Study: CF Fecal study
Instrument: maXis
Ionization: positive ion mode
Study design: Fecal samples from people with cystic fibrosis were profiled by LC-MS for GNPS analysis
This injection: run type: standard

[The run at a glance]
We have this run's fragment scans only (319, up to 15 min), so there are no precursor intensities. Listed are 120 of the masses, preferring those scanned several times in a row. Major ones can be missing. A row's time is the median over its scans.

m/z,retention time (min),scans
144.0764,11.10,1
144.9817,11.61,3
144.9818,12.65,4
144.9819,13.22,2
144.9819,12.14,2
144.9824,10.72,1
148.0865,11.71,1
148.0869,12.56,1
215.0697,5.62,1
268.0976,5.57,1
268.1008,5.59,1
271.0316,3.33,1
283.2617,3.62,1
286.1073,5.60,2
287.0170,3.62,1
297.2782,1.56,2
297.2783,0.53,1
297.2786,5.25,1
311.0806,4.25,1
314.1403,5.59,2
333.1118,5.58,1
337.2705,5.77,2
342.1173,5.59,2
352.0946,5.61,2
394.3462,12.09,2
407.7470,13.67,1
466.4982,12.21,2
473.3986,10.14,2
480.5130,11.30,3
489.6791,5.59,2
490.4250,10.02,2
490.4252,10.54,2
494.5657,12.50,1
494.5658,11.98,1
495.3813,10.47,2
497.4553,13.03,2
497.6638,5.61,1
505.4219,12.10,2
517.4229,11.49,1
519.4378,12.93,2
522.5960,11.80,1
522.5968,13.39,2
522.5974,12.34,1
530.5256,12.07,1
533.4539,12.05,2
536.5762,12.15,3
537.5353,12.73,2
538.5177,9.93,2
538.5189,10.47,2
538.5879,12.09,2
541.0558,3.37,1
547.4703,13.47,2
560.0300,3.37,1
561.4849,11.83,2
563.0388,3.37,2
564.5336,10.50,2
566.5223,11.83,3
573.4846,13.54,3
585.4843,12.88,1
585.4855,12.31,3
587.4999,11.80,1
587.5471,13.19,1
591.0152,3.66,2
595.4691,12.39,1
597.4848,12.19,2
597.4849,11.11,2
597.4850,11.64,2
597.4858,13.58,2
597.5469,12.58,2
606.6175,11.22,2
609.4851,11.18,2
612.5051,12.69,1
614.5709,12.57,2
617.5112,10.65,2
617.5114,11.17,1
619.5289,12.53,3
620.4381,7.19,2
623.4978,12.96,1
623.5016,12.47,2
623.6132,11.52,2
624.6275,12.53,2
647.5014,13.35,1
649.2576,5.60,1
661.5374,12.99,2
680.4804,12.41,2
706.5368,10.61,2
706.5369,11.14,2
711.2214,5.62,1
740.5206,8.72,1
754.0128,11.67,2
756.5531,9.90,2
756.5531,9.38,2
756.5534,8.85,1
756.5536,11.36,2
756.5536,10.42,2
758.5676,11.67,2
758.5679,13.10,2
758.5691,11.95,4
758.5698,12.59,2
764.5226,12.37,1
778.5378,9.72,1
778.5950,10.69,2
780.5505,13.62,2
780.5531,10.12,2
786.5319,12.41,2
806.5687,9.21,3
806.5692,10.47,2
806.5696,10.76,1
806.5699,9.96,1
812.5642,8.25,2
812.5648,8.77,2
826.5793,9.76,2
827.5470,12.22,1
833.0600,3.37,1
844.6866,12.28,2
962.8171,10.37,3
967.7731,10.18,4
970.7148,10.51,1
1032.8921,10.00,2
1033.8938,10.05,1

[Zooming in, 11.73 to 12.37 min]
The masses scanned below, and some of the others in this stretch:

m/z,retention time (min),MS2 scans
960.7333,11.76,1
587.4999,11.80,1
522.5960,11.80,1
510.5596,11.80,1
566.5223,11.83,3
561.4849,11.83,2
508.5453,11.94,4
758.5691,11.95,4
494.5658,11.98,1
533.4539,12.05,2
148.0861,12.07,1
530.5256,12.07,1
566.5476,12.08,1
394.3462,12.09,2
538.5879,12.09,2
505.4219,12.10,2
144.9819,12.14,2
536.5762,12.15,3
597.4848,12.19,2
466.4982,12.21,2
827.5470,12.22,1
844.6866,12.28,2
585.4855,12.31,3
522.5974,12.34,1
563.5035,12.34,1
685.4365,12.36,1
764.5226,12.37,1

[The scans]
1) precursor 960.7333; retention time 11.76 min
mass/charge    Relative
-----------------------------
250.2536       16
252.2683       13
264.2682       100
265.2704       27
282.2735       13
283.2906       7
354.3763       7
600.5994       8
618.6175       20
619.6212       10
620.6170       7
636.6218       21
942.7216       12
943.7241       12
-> Level 3: C53H101NO13 | [M+H]+ | Hex2Cer 18:1;O2/23:0 or isomer.
Annotated peaks: 618.6175: C41H80NO2+ | 264.2682: C18H34N+ | 252.2683: C17H34N+ | 250.2536: C17H32N+

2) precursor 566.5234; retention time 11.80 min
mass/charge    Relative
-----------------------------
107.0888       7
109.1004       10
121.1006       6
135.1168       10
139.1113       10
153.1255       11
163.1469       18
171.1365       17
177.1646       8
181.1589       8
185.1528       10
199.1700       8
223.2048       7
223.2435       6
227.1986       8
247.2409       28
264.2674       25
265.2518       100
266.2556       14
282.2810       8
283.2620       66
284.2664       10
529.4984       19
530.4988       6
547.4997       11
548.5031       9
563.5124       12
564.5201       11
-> Ion formula probably C36H69O4+. The selected precursor is its M+1 isotope peak. Estimated probability 0.71.

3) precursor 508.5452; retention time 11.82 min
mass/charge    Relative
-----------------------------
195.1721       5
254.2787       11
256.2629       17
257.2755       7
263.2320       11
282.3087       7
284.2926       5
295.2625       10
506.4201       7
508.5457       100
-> Ion formula probably C34H70NO+.

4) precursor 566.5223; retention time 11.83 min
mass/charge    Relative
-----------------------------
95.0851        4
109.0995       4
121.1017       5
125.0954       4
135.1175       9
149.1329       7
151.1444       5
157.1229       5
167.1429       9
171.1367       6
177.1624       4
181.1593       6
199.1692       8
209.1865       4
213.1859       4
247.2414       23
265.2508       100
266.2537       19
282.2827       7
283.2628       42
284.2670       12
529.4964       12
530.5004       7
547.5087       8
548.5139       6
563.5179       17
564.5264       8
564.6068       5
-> Ion formula probably C36H69O4+. The selected precursor is its M+1 isotope peak. Estimated probability 0.69.

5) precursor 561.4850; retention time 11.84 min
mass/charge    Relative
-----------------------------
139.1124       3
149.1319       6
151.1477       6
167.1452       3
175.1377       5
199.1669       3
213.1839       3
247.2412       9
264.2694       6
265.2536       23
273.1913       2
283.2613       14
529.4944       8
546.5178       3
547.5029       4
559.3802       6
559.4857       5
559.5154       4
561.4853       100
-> Formula candidates: C36H65O4+ 0.19. Small ions: 151.1477 C11H19+, 149.1319 C11H17+, 139.1124 C9H15O+.

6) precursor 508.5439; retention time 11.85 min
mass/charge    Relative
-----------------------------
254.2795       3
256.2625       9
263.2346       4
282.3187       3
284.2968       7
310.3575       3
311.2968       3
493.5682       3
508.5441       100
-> The ion is C34H70NO+. A better scan would help confirm this.

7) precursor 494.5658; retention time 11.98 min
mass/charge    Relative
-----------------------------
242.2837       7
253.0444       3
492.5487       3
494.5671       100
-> The ion is C34H72N+. Estimated probability 0.98. Likely class: Organonitrogen compounds.
Annotated peaks: 494.5671: C34H72N+ (precursor) | 242.2837: C16H36N+

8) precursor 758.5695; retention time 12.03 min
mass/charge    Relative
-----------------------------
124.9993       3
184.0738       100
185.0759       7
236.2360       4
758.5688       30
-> [M+H]+ of PC 34:2, C42H80NO8P (rule-based lipid annotation).
Annotated peaks: 758.5688: C42H81NO8P+ (precursor) | 236.2360: C16H30N+ | 184.0738: C5H15NO4P+

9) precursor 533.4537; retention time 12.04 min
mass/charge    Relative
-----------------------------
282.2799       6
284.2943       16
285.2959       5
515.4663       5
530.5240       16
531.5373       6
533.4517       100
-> The ion is C32H62NaO4+. This ion alone may not settle the call.

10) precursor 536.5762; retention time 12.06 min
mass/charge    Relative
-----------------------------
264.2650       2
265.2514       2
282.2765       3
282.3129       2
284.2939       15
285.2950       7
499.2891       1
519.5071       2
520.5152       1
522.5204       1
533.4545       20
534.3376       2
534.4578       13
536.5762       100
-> Ion formula probably C36H74NO+.

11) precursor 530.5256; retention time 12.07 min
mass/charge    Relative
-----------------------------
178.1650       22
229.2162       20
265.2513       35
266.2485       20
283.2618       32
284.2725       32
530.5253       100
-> Ion formula probably C34H69NNaO+. This ion alone may not settle the call.

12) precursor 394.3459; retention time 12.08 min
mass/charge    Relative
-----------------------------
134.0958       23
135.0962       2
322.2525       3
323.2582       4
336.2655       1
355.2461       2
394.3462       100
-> Likely DODPA, CC(C)(C)CC(C)(C)c1ccc(Nc2ccc(C(C)(C)CC(C)(C)C)cc2)cc1 (C28H43N, [M+H]+). Estimated probability 0.70. Likely class: Benzene and substituted derivatives.
Annotated peaks: 394.3462: C28H44N+ (precursor) | 322.2525: C23H32N+ from *C(C)(C)c1ccc(Nc2ccc(C(C)(C)CC(C)(C)C)cc2)cc1 | 134.0958: C9H12N+
Possible structures for C28H43N [M+H]+ (probability): DODPA, CC(C)(C)CC(C)(C)c1ccc(Nc2ccc(C(C)(C)CC(C)(C)C)cc2)cc1, p=70% | CCCCCC(C)(C)c1ccc(Nc2ccc(C(C)(C)CCCCC)cc2)cc1, p=12% | CCC(C)(C)C(C)(C)c1ccc(Nc2ccc(C(C)(C)C(C)(C)CC)cc2)cc1, p=4% | other, p=14%

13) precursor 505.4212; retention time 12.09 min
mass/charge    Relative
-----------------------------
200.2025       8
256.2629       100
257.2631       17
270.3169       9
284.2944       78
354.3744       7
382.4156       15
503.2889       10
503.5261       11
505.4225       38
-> Formula candidates: C27H57N2O6+ 0.11.

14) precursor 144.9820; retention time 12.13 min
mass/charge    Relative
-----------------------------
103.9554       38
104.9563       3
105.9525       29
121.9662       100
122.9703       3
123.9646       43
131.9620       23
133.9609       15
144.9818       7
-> Reads as inorganic or metal-containing ion. Estimated probability 0.80.

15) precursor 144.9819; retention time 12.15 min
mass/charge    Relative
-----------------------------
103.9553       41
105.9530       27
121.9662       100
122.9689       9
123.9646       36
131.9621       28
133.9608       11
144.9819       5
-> Reads as inorganic or metal-containing ion. Estimated probability 0.80.

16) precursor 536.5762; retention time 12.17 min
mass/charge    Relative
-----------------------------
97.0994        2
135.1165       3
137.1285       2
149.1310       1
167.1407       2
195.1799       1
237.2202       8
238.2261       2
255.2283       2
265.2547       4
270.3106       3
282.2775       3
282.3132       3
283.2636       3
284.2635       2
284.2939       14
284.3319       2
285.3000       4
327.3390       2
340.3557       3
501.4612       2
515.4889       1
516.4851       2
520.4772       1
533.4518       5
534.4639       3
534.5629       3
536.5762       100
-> Ion formula probably C36H74NO+.

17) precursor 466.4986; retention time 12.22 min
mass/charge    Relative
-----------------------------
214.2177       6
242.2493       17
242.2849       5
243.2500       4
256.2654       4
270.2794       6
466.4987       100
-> The ion is C31H64NO+. A better scan would help confirm this.

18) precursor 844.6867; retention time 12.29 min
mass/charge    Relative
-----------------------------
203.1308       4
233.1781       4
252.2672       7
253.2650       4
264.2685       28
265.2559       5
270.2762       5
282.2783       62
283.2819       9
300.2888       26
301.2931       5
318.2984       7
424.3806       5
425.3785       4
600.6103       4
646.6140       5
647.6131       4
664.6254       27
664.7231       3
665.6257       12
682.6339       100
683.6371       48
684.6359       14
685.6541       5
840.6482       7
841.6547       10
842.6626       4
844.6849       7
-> The ion is C48H94NO10+. Estimated probability 0.90.
Annotated peaks: 844.6849: C48H94NO10+ (precursor) | 682.6339: C42H84NO5+ | 665.6257: C46H81O2+ | 664.6254: C42H82NO4+ | 646.6140: C42H80NO3+ | 424.3806: C26H50NO3+ | 318.2984: C18H40NO3+ | 300.2888: C18H38NO2+ | 282.2783: C18H36NO+ | 264.2685: C18H34N+ | 252.2672: C17H34N+

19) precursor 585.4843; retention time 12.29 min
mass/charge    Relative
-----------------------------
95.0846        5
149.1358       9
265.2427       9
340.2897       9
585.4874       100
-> Ion formula probably C36H66NaO4+. This ion alone may not settle the call.

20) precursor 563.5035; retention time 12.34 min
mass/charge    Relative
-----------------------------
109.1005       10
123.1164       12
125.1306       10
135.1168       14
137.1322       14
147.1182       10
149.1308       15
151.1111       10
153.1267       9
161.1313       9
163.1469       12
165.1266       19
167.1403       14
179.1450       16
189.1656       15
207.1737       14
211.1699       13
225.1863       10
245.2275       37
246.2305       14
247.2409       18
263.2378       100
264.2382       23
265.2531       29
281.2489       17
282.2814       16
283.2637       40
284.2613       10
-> The ion is C36H67O4+. Estimated probability 1.00.
Annotated peaks: 283.2637: C18H35O2+ | 281.2489: C18H33O2+ | 265.2531: C18H33O+ | 263.2378: C18H31O+ | 247.2409: C18H31+ | 245.2275: C18H29+ | 211.1699: C13H23O2+ | 207.1737: C14H23O+ | 165.1266: C11H17O+ | 163.1469: C12H19+ | 161.1313: C12H17+ | 153.1267: C10H17O+ | 151.1111: C10H15O+ | 137.1322: C10H17+ | 135.1168: C10H15+ | 123.1164: C9H15+ | 109.1005: C8H13+

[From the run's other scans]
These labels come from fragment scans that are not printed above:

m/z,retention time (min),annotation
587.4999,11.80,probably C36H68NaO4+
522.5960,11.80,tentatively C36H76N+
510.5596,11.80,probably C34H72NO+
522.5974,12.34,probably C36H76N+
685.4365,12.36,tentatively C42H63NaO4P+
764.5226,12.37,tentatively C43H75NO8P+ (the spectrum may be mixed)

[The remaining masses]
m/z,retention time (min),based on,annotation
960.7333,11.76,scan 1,"tentatively Hex2Cer 18:1;O2/23:0 or an isomer, C53H101NO13 [M+H]+"
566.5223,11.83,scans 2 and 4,perhaps an isotope peak of C36H69O4+
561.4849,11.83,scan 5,unassigned
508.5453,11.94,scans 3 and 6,tentatively C34H70NO+
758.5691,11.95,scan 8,"PC 34:2, C42H80NO8P [M+H]+"
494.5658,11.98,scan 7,C34H72N+
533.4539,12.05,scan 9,probably C32H62NaO4+
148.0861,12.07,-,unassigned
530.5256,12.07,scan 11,tentatively C34H69NNaO+
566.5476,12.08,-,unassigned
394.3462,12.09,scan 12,"likely DODPA, C28H43N [M+H]+, usually a lab contaminant"
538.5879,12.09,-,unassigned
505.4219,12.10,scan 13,unassigned
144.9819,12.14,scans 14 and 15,probably an inorganic or metal-containing ion
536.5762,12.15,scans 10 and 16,tentatively C36H74NO+
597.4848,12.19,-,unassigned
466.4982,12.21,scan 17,probably C31H64NO+
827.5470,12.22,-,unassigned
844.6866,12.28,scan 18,C48H94NO10+
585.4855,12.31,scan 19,tentatively C36H66NaO4+
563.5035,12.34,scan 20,C36H67O4+